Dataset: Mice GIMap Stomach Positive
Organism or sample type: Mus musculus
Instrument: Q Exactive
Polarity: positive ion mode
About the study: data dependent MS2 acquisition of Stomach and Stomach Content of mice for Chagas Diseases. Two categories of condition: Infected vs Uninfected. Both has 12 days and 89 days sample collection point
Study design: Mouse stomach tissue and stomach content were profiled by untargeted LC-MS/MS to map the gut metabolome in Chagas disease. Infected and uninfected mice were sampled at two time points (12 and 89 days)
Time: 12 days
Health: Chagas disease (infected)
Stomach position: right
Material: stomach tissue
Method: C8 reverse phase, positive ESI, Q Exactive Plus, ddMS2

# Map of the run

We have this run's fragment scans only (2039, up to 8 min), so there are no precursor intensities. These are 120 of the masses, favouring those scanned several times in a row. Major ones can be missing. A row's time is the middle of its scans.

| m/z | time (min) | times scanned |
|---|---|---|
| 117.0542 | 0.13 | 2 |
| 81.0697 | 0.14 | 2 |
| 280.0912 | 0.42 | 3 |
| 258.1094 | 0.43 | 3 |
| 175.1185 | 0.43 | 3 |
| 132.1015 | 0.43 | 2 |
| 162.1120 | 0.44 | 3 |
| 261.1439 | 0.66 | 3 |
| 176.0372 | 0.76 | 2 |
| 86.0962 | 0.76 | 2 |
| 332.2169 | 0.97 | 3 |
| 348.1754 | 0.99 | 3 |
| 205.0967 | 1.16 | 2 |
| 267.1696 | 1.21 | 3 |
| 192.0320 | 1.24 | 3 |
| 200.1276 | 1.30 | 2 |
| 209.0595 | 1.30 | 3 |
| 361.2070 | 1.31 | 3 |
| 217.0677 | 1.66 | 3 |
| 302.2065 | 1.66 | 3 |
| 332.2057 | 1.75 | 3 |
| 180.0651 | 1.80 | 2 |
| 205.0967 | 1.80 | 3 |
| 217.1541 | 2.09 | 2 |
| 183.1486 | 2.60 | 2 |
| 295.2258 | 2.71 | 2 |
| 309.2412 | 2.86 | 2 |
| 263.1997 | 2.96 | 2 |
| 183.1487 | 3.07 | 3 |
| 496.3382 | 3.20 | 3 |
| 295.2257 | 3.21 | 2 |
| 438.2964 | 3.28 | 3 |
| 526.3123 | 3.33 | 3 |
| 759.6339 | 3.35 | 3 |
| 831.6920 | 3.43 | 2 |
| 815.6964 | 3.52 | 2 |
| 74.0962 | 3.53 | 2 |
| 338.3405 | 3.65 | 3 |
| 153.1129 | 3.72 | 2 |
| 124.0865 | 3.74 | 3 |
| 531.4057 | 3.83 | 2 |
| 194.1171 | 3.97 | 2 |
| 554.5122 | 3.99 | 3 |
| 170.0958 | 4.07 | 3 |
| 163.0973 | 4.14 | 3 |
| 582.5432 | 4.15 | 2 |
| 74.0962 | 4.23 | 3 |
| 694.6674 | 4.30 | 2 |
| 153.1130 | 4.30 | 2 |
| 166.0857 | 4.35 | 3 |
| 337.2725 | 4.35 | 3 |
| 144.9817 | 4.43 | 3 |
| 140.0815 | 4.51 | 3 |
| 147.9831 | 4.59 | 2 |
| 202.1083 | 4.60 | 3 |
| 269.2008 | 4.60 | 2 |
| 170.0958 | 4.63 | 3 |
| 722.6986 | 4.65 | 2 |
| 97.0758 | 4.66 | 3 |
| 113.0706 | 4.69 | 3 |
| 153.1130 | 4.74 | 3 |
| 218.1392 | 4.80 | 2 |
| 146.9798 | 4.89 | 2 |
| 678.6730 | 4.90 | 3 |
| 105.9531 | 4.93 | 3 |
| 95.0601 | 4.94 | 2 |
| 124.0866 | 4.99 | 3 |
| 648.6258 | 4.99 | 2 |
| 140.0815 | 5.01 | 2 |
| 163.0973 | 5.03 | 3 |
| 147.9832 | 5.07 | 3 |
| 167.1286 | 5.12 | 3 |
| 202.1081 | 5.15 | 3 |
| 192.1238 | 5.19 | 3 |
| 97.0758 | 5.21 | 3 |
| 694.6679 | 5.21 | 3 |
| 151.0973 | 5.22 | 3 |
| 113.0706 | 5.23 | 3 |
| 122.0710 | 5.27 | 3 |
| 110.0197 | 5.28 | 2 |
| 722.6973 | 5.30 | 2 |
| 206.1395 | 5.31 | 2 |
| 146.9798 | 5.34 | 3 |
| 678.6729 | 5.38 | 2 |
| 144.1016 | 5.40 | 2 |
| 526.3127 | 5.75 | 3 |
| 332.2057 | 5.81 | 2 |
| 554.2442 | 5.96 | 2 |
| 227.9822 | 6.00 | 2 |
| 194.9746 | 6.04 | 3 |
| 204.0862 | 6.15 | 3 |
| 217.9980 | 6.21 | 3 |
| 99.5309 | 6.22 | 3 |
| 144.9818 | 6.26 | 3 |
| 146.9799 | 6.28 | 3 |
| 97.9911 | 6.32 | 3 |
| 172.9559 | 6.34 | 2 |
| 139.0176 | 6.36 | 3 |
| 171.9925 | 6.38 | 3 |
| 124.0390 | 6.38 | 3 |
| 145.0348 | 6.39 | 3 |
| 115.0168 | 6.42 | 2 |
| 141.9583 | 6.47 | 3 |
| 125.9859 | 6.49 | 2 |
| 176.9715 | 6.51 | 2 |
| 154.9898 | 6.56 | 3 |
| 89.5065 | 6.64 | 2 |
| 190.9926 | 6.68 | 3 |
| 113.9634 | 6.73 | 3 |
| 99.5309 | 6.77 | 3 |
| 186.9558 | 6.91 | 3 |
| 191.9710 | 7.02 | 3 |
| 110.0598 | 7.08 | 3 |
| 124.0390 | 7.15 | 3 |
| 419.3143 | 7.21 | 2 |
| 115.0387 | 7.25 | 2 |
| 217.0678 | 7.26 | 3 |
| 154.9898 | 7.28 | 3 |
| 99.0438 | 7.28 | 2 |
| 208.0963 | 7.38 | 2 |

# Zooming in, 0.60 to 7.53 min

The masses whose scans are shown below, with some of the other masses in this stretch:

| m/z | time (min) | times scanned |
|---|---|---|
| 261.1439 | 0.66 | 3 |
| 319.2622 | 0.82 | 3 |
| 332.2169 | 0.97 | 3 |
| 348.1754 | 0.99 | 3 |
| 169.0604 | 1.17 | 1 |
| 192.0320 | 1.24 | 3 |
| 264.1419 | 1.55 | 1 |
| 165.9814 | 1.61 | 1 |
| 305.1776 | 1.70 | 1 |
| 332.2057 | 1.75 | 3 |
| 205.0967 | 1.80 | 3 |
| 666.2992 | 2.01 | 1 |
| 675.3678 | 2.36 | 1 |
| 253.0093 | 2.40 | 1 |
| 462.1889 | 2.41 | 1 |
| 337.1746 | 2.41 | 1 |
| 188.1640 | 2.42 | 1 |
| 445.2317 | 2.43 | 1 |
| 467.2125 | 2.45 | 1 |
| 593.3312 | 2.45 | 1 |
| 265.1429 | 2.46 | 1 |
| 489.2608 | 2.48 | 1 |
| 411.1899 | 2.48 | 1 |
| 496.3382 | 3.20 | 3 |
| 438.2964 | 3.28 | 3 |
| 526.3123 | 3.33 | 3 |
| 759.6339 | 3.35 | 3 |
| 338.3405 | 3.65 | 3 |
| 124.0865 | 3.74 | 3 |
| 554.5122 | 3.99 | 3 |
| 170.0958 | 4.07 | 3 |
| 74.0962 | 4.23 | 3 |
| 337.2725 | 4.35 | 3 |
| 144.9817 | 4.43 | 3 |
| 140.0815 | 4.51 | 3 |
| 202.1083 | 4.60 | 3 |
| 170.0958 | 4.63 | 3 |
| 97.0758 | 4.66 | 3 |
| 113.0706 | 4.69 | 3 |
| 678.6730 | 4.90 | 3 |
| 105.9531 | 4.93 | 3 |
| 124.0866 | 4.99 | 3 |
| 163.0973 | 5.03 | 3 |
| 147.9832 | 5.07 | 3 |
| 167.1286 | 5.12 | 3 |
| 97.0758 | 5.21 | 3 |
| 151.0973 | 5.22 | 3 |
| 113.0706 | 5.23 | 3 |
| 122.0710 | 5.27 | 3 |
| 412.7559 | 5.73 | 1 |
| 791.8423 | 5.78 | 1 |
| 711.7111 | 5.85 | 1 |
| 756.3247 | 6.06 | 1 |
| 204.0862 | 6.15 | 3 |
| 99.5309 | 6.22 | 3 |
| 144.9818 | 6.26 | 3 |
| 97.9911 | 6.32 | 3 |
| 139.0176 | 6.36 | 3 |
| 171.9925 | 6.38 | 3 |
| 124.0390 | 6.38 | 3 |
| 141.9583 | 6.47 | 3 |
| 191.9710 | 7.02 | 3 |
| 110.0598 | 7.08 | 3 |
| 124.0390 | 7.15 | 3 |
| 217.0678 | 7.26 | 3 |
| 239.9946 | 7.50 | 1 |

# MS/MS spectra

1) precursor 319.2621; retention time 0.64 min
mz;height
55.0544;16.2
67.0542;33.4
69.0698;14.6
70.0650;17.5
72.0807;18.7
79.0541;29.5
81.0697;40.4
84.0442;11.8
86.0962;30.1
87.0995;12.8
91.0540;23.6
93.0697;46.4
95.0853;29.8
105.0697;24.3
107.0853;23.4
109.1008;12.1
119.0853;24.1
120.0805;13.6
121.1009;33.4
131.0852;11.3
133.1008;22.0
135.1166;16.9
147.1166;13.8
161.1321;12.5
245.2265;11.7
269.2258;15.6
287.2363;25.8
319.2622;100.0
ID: Mass differences fit CH4O to 287.2363. By mass alone: 161.1321 C12H17+, 147.1166 C11H15+, 135.1166 C10H15+, 133.1008 C10H13+, 131.0852 C10H11+, 121.1009 C9H13+, 119.0853 C9H11+, 109.1008 C8H13+, 107.0853 C8H11+, 105.0697 C8H9+, 95.0853 C7H11+, 93.0697 C7H9+, 91.0540 C7H7+, 86.0962 C5H12N+, 84.0442 C4H6NO+, 81.0697 C6H9+, 79.0541 C6H7+, 72.0807 C4H10N+, 70.0650 C4H8N+, 69.0698 C5H9+, 67.0542 C5H7+, 55.0544 C4H7+. Often a marker: 91.0540 (benzyl or tropylium), 86.0962 (leucine or isoleucine immonium), 84.0442 (glutamate or glutamine fragment); isomers are possible.

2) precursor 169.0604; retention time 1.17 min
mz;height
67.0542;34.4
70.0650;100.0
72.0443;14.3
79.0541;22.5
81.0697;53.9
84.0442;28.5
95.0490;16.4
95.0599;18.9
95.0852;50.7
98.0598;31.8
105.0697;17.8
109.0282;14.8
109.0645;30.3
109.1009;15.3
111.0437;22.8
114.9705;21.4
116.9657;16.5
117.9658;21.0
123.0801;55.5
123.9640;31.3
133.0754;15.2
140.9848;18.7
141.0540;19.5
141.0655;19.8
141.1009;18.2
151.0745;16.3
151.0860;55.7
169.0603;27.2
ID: Ion formula probably C7H9N2O3+. May be an in-source fragment.

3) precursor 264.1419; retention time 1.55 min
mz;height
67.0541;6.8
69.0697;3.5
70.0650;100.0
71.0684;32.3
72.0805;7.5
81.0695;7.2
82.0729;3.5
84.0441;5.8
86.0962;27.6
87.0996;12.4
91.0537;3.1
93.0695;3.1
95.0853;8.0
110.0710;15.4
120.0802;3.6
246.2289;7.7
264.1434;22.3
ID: Ion formula probably C14H19N2O3+. What was isolated is the M+1 isotope of that ion. (p = 0.78)

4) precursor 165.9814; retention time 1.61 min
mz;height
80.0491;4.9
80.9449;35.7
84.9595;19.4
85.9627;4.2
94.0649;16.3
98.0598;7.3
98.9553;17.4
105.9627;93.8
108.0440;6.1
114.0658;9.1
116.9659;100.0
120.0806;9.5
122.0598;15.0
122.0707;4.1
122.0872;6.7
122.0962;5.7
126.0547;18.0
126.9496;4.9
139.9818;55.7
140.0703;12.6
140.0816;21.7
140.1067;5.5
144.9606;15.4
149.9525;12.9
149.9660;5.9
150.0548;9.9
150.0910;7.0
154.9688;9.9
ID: Unknown.

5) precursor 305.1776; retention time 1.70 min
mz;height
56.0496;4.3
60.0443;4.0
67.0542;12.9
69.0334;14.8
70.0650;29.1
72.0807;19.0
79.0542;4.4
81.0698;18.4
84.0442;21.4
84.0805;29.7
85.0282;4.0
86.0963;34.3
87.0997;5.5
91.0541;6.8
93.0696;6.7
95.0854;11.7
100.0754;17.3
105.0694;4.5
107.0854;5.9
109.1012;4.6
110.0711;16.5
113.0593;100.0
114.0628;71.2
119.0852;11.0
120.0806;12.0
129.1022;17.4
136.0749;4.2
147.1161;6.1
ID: Ion formula probably C14H26NO6+. What was isolated is the M+1 isotope of that ion. (p = 0.86)

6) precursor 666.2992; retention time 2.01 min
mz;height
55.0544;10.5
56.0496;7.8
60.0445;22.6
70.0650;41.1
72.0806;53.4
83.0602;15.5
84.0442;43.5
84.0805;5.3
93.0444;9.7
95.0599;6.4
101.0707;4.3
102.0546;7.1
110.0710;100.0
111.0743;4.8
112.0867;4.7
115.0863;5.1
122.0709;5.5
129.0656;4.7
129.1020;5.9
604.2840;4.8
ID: By mass alone: 129.1020 C6H13N2O+, 122.0709 C6H8N3+, 115.0863 C5H11N2O+, 110.0710 C5H8N3+, 102.0546 C4H8NO2+, 95.0599 C5H7N2+, 93.0444 C5H5N2+, 84.0805 C5H10N+, 84.0442 C4H6NO+, 83.0602 C4H7N2+, 72.0806 C4H10N+, 70.0650 C4H8N+, 60.0445 C2H6NO+, 56.0496 C3H6N+, 55.0544 C4H7+. Often a marker: 110.0710 (histidine immonium), 84.0442 (glutamate or glutamine fragment), 70.0650 (proline immonium); isomers are possible.

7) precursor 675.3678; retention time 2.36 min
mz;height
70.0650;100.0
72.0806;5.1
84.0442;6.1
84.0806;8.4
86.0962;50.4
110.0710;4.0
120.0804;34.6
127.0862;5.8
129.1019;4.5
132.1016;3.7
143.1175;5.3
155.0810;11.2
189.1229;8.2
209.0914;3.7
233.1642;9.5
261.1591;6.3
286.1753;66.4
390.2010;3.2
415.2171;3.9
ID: By mass alone: 155.0810 C7H11N2O2+, 143.1175 C7H15N2O+, 127.0862 C6H11N2O+, 120.0804 C8H10N+, 86.0962 C5H12N+, 84.0806 C5H10N+, 84.0442 C4H6NO+, 72.0806 C4H10N+, 70.0650 C4H8N+. Often a marker: 120.0804 (phenylalanine immonium), 86.0962 (leucine or isoleucine immonium), 70.0650 (proline immonium); isomers are possible.

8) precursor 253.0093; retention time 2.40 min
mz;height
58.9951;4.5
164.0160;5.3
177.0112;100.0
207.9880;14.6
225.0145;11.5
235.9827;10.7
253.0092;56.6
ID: [M+H]+ of C10H8N2O2S2; best candidate, uncertain: Oc1ccc2nc(C3=NC(O)CS3)sc2c1. (p = 0.63).
Candidates for C10H8N2O2S2 [M+H]+, with the chance of each:
  Oc1ccc2nc(C3=NC(O)CS3)sc2c1, p=63%
  Oc1cccc2sc(C3=NC(O)CS3)nc12 (in silico), p=3%
  something else, p=34%
Assigned peaks:
  m/z 253.0092 C10H9N2O2S2+ precursor
  m/z 235.9827 C10H6NO2S2+ (NH3 lost)
  m/z 225.0145 C9H9N2OS2+ (CO lost)
  m/z 207.9880 C9H6NOS2+ (CH3NO lost)
  m/z 177.0112 C8H5N2OS+ (C2H4OS lost)
  m/z 164.0160 C8H6NOS+ (C2H3NOS lost)
  m/z 58.9951 C2H3S+

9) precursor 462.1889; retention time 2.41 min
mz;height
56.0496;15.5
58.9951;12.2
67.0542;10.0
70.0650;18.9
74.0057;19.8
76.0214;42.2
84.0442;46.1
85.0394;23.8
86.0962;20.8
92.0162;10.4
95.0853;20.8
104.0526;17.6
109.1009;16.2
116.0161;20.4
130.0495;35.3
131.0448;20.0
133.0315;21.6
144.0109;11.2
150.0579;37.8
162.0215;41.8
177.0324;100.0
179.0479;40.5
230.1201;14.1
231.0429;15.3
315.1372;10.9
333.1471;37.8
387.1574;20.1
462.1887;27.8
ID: C19H32N3O8S+; most likely C19H31N3O8S as [M+H]+. No structure assigned. (p = 0.85).
Candidates for C19H31N3O8S [M+H]+, with the chance of each:
  CCCCCC1OC(=O)CC1SCC(NC(=O)CCC(N)C(=O)O)C(=O)NCC(=O)O (in silico), p=8%
  CCCCC=CC(CC(=O)O)SCC(NC(=O)CCC(N)C(=O)O)C(=O)NCC(=O)O (in silico), p=3%
  something else, p=89%
Assigned peaks:
  m/z 462.1887 C19H32N3O8S+ precursor
  m/z 387.1574 C17H27N2O6S+ (C2H5NO2 lost)
  m/z 333.1471 C14H25N2O5S+
  m/z 315.1372 C14H23N2O4S+
  m/z 230.1201 C11H20NO2S+
  m/z 162.0215 C5H8NO3S+
  m/z 150.0579 C5H12NO2S+
  m/z 144.0109 C5H6NO2S+
  m/z 133.0315 C5H9O2S+
  m/z 131.0448 C4H7N2O3+
  m/z 130.0495 C5H8NO3+
  m/z 116.0161 C4H6NOS+
  m/z 109.1009 C8H13+
  m/z 104.0526 C4H10NS+
  m/z 95.0853 C7H11+
  m/z 92.0162 C2H6NOS+
  m/z 86.0962 C5H12N+
  m/z 85.0394 C3H5N2O+
  m/z 84.0442 C4H6NO+
  m/z 76.0214 C2H6NS+
  m/z 74.0057 C2H4NS+
  m/z 70.0650 C4H8N+
  m/z 67.0542 C5H7+
  m/z 58.9951 C2H3S+
  m/z 56.0496 C3H6N+

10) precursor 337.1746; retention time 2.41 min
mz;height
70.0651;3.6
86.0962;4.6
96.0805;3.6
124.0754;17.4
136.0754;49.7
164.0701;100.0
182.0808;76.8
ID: Ion formula probably C17H25N2O5+. Another ion of the same compound would help confirm this. (p = 0.70).
Assigned peaks:
  m/z 182.0808 C9H12NO3+
  m/z 164.0701 C9H10NO2+
  m/z 136.0754 C8H10NO+
  m/z 124.0754 C7H10NO+
  m/z 86.0962 C5H12N+

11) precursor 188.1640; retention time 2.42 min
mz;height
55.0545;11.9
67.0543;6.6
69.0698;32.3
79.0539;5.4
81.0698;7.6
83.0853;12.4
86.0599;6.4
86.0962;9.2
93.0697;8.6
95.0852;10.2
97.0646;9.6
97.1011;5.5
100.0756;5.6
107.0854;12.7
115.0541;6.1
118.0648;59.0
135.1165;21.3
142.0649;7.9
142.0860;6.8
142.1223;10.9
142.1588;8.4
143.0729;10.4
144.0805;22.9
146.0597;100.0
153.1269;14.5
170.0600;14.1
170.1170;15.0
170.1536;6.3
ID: Composition C10H22NO2+; not identified further. Much of the strong signal is not assigned to this ion.

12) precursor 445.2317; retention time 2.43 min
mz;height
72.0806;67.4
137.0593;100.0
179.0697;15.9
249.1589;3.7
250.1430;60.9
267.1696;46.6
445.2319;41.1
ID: [M+H]+ of C24H32N2O6; best candidate, uncertain: JBIR-94, COc1cc(CCC(=O)NCCCCNC(=O)CCc2ccc(O)c(OC)c2)ccc1O. (p = 0.69).
Candidates for C24H32N2O6 [M+H]+, with the chance of each:
  JBIR-94, COc1cc(CCC(=O)NCCCCNC(=O)CCc2ccc(O)c(OC)c2)ccc1O, p=69%
  something else, p=31%
Assigned peaks:
  m/z 445.2319 C24H33N2O6+ precursor
  m/z 267.1696 C14H23N2O3+
  m/z 250.1430 C14H20NO3+
  m/z 179.0697 C10H11O3+
  m/z 137.0593 C8H9O2+
  m/z 72.0806 C4H10N+

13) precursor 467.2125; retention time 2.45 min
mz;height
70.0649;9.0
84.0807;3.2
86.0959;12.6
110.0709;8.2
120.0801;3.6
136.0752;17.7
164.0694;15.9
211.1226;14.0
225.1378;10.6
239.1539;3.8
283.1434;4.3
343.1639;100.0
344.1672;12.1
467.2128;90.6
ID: Appears at about the same time as scan 12, and the two masses fit one molecule, C24H32N2O6, as [M+H]+ there and [M+Na]+ here. The ion is then C24H32N2NaO6+.
Assigned peaks:
  m/z 467.2128 C24H32N2NaO6+ precursor
  m/z 343.1639 C19H23N2O4+
  m/z 283.1434 C17H19N2O2+
  m/z 225.1378 C15H17N2+
  m/z 211.1226 C14H15N2+
  m/z 164.0694 C9H10NO2+
  m/z 136.0752 C8H10NO+
  m/z 86.0959 C5H12N+
  m/z 70.0649 C4H8N+

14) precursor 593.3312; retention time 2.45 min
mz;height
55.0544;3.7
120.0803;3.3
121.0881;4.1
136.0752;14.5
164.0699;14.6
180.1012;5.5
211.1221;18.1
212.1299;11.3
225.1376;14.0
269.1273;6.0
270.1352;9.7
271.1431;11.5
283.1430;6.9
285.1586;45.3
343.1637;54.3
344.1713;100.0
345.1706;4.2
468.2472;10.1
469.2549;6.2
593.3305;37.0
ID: C33H45N4O6+; most likely C33H44N4O6 as [M+H]+. No structure assigned. (p = 0.74).
Candidates for C33H44N4O6 [M+H]+, with the chance of each:
  CCC1=C(C)C(CC2=NC(=Cc3[nH]c(CC4NC(=O)C(C)C4CC)c(C)c3CCC(=O)O)C(CCC(=O)O)=C2C)NC1=O (in silico), p=17%
  something else, p=83%
Assigned peaks:
  m/z 593.3305 C33H45N4O6+ precursor
  m/z 468.2472 C26H34N3O5+
  m/z 344.1713 C19H24N2O4+•
  m/z 343.1637 C19H23N2O4+
  m/z 285.1586 C17H21N2O2+
  m/z 283.1430 C17H19N2O2+
  m/z 271.1431 C16H19N2O2+
  m/z 269.1273 C16H17N2O2+
  m/z 225.1376 C15H17N2+
  m/z 212.1299 C14H16N2+•
  m/z 211.1221 C14H15N2+
  m/z 180.1012 C10H14NO2+
  m/z 164.0699 C9H10NO2+
  m/z 136.0752 C8H10NO+

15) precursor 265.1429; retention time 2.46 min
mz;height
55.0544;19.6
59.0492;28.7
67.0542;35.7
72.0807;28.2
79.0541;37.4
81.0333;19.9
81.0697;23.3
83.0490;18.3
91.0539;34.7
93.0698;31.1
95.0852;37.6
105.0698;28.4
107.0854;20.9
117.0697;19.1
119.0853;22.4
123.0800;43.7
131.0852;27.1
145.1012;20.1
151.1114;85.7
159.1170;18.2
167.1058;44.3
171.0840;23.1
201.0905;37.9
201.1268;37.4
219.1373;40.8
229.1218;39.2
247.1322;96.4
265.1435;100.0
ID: Mass differences fit H2O to 247.1322, 2 H2O to 229.1218, CH2O2 to 219.1373, CH2O2 + H2O to 201.1268. By mass alone: 151.1114 C10H15O+, 145.1012 C11H13+, 131.0852 C10H11+, 123.0800 C8H11O+, 119.0853 C9H11+, 117.0697 C9H9+, 107.0854 C8H11+, 105.0698 C8H9+, 95.0852 C7H11+, 93.0698 C7H9+, 91.0539 C7H7+, 83.0490 C5H7O+, 81.0697 C6H9+, 81.0333 C5H5O+, 79.0541 C6H7+, 72.0807 C4H10N+, 67.0542 C5H7+, 59.0492 C3H7O+, 55.0544 C4H7+. Often a marker: 91.0539 (benzyl or tropylium); isomers are possible.

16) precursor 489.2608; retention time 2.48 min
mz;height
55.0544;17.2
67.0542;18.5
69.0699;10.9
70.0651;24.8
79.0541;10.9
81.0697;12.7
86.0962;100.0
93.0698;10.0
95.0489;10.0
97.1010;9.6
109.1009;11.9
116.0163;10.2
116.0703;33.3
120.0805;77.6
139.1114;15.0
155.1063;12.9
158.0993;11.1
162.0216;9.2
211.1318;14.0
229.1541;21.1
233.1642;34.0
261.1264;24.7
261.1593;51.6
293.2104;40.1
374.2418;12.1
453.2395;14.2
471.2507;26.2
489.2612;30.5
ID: Ion formula probably C23H41N2O7S+. Another ion of the same compound would help confirm this. (p = 0.56).
Assigned peaks:
  m/z 489.2612 C23H41N2O7S+ precursor
  m/z 471.2507 C23H39N2O6S+ (H2O lost)
  m/z 453.2395 C23H37N2O5S+ (2 H2O lost)
  m/z 293.2104 C18H29O3+
  m/z 261.1593 C15H21N2O2+
  m/z 233.1642 C14H21N2O+
  m/z 229.1541 C11H21N2O3+
  m/z 211.1318 C12H19O3+
  m/z 162.0216 C5H8NO3S+
  m/z 158.0993 C8H16NS+
  m/z 155.1063 C9H15O2+
  m/z 139.1114 C9H15O+
  m/z 120.0805 C8H10N+
  m/z 116.0703 C5H10NO2+
  m/z 116.0163 C4H6NOS+
  m/z 109.1009 C8H13+
  m/z 97.1010 C7H13+
  m/z 95.0489 C6H7O+
  m/z 93.0698 C7H9+
  m/z 86.0962 C5H12N+
  m/z 81.0697 C6H9+
  m/z 79.0541 C6H7+
  m/z 70.0651 C4H8N+
  m/z 69.0699 C5H9+
  m/z 67.0542 C5H7+
  m/z 55.0544 C4H7+

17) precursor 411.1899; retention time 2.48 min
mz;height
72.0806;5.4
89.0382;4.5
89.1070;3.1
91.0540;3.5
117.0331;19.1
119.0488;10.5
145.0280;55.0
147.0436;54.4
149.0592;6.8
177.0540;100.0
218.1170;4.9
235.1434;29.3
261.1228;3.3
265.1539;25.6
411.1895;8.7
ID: [M+H]+ of C23H26N2O5, probably COc1cc(C=CC(=O)NCCCCNC(=O)C=Cc2ccc(O)cc2)ccc1O. (p = 0.73).
Candidates for C23H26N2O5 [M+H]+, with the chance of each:
  COc1cc(C=CC(=O)NCCCCNC(=O)C=Cc2ccc(O)cc2)ccc1O, p=73%
  Coumaroyl feruloylputrescine, COc1cc(C=CC(=O)N(CCCCN)C(=O)C=Cc2ccc(O)cc2)ccc1O, p=4%
  something else, p=23%
Assigned peaks:
  m/z 411.1895 C23H27N2O5+ precursor
  m/z 265.1539 C14H21N2O3+
  m/z 235.1434 C13H19N2O2+ from *NCCCCNC(=O)C=Cc1ccc(O)cc1
  m/z 218.1170 C13H16NO2+ from *CCCCNC(=O)C=Cc1ccc(O)cc1
  m/z 177.0540 C10H9O3+ feruloyl acylium
  m/z 149.0592 C9H9O2+
  m/z 147.0436 C9H7O2+ coumaroyl acylium
  m/z 145.0280 C9H5O2+
  m/z 119.0488 C8H7O+ from *C=Cc1ccc(O)cc1
  m/z 117.0331 C8H5O+
  m/z 89.0382 C7H5+
  m/z 72.0806 C4H10N+

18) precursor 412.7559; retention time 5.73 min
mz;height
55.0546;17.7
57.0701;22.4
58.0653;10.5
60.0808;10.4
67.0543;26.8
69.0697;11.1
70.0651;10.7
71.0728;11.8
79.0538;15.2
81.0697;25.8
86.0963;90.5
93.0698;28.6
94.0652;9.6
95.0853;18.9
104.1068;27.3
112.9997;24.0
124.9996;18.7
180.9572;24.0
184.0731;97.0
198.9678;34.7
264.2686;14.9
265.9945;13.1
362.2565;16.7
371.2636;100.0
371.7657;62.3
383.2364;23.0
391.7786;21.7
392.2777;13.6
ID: By mass alone: 104.1068 C5H14NO+, 95.0853 C7H11+, 94.0652 C6H8N+, 93.0698 C7H9+, 86.0963 C5H12N+, 81.0697 C6H9+, 79.0538 C6H7+, 70.0651 C4H8N+, 69.0697 C5H9+, 67.0543 C5H7+, 60.0808 C3H10N+, 58.0653 C3H8N+, 57.0701 C4H9+, 55.0546 C4H7+. Often a marker: 104.1068 (choline); isomers are possible.

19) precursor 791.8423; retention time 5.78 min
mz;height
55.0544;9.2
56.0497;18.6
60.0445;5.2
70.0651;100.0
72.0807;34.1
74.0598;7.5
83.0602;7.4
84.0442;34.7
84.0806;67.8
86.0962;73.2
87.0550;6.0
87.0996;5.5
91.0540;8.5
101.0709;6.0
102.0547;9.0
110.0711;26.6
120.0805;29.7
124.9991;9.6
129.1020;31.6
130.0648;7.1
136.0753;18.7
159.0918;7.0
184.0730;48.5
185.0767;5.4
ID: By mass alone: 159.0918 C10H11N2+, 136.0753 C8H10NO+, 130.0648 C9H8N+, 129.1020 C6H13N2O+, 120.0805 C8H10N+, 110.0711 C5H8N3+, 102.0547 C4H8NO2+, 101.0709 C4H9N2O+, 91.0540 C7H7+, 87.0550 C3H7N2O+, 86.0962 C5H12N+, 84.0806 C5H10N+, 84.0442 C4H6NO+, 83.0602 C4H7N2+, 74.0598 C3H8NO+, 72.0807 C4H10N+, 70.0651 C4H8N+, 60.0445 C2H6NO+, 56.0497 C3H6N+, 55.0544 C4H7+. Often a marker: 136.0753 (tyrosine immonium), 120.0805 (phenylalanine immonium), 110.0711 (histidine immonium); isomers are possible.

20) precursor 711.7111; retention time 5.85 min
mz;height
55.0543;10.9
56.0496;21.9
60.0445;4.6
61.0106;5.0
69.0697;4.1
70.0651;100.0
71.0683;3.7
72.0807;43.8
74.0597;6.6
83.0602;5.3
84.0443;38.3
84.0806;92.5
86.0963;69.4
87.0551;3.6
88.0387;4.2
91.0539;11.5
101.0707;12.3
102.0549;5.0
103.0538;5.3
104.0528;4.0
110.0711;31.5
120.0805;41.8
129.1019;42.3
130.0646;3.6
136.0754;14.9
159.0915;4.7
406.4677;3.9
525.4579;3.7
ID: By mass alone: 136.0754 C8H10NO+, 129.1019 C6H13N2O+, 120.0805 C8H10N+, 110.0711 C5H8N3+, 103.0538 C8H7+, 101.0707 C4H9N2O+, 91.0539 C7H7+, 86.0963 C5H12N+, 84.0806 C5H10N+, 84.0443 C4H6NO+, 83.0602 C4H7N2+, 74.0597 C3H8NO+, 72.0807 C4H10N+, 70.0651 C4H8N+, 56.0496 C3H6N+, 55.0543 C4H7+. Often a marker: 120.0805 (phenylalanine immonium), 110.0711 (histidine immonium), 86.0963 (leucine or isoleucine immonium); isomers are possible. Candidate ion formulas, none certain: C48H91N2O+, score 0.33.

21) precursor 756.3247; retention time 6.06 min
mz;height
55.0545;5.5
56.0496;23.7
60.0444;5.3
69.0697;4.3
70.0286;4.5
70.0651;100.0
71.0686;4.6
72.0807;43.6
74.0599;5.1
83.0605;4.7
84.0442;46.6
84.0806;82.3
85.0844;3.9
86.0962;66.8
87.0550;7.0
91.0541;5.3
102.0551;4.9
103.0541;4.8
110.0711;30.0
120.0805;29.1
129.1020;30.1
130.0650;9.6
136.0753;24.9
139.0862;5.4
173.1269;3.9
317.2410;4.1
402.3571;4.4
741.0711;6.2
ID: By mass alone: 139.0862 C7H11N2O+, 136.0753 C8H10NO+, 130.0650 C9H8N+, 129.1020 C6H13N2O+, 120.0805 C8H10N+, 110.0711 C5H8N3+, 91.0541 C7H7+, 87.0550 C3H7N2O+, 86.0962 C5H12N+, 84.0806 C5H10N+, 84.0442 C4H6NO+, 74.0599 C3H8NO+, 72.0807 C4H10N+, 70.0651 C4H8N+, 60.0444 C2H6NO+, 56.0496 C3H6N+, 55.0545 C4H7+. Often a marker: 136.0753 (tyrosine immonium), 120.0805 (phenylalanine immonium), 110.0711 (histidine immonium); isomers are possible.

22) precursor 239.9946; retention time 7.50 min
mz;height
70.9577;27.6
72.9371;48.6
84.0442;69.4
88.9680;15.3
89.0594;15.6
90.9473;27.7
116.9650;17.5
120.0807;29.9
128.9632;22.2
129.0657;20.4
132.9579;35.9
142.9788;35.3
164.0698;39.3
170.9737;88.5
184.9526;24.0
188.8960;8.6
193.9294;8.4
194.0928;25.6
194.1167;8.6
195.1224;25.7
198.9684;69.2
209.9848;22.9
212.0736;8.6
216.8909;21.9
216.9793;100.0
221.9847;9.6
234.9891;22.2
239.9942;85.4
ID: Likely inorganic or metal-containing ion. (p = 0.80)

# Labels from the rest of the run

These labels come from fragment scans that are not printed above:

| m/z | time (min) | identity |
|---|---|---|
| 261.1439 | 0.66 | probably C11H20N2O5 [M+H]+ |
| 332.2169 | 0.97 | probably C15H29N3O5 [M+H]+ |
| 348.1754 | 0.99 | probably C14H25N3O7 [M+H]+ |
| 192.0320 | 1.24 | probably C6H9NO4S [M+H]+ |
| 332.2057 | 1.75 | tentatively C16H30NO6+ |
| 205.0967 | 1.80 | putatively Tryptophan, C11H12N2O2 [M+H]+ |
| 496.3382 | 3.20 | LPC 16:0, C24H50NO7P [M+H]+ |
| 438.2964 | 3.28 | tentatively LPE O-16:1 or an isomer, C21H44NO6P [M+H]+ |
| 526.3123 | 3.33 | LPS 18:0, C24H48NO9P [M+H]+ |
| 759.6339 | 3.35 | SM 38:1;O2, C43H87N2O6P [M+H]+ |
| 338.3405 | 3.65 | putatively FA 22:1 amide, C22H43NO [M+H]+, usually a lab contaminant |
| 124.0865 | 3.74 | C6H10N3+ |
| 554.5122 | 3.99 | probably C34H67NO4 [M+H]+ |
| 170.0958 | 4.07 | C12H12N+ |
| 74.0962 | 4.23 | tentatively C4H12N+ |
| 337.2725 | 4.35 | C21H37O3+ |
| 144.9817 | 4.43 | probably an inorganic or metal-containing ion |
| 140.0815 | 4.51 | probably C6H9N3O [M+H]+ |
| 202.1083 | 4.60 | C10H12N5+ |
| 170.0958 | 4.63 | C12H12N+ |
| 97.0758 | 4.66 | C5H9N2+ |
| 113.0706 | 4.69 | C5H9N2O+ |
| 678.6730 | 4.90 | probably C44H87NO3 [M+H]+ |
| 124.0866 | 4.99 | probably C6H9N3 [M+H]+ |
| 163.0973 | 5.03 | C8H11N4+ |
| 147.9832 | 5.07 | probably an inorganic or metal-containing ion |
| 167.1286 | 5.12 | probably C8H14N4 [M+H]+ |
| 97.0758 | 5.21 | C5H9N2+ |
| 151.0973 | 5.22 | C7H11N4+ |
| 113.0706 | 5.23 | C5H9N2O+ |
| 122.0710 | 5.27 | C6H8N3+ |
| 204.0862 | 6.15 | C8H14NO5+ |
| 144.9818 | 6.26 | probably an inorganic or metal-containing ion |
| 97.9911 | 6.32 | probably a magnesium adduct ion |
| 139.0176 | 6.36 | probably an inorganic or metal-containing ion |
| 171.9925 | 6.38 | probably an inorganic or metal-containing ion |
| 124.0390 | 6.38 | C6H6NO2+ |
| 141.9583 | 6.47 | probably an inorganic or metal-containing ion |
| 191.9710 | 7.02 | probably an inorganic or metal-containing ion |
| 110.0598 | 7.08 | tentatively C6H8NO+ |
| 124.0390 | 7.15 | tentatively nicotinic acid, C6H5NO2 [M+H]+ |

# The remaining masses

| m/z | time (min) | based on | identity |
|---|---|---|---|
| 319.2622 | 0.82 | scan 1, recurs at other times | unlabelled (perhaps background, or a peak's tail) |
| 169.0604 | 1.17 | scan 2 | tentatively C7H9N2O3+ |
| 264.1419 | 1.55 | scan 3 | perhaps an isotope peak of C14H19N2O3+ |
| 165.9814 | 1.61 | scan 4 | unlabelled |
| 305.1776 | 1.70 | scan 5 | perhaps an isotope peak of C14H26NO6+ |
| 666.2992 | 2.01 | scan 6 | unlabelled |
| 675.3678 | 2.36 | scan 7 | unlabelled |
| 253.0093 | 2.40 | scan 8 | tentatively Oc1ccc2nc(C3=NC(O)CS3)sc2c1, C10H8N2O2S2 [M+H]+ |
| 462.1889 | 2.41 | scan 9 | probably C19H31N3O8S [M+H]+ |
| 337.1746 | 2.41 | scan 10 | tentatively C17H25N2O5+ |
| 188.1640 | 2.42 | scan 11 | probably C10H22NO2+ (the spectrum may be mixed) |
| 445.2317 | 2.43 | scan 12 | tentatively JBIR-94, C24H32N2O6 [M+H]+ |
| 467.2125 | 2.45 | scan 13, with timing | probably [M+Na]+ of the molecule that gives 445.2317 (tentatively JBIR-94) |
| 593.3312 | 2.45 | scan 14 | probably C33H44N4O6 [M+H]+ |
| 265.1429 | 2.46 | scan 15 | unlabelled |
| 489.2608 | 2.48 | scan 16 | tentatively C23H41N2O7S+ |
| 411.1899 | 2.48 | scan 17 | likely COc1cc(C=CC(=O)NCCCCNC(=O)C=Cc2ccc(O)cc2)ccc1O, C23H26N2O5 [M+H]+ |
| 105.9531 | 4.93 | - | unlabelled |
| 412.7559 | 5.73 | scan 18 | unlabelled |
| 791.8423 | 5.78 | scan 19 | unlabelled |
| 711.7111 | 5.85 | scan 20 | unlabelled |
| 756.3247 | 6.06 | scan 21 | unlabelled |
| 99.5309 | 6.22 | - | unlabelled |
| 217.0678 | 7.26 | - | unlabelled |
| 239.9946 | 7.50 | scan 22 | probably an inorganic or metal-containing ion |

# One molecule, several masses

- At 2.43 min, 2 masses probably come from one molecule, tentatively JBIR-94 (C24H32N2O6): 445.2317 [M+H]+ and 467.2125 [M+Na]+.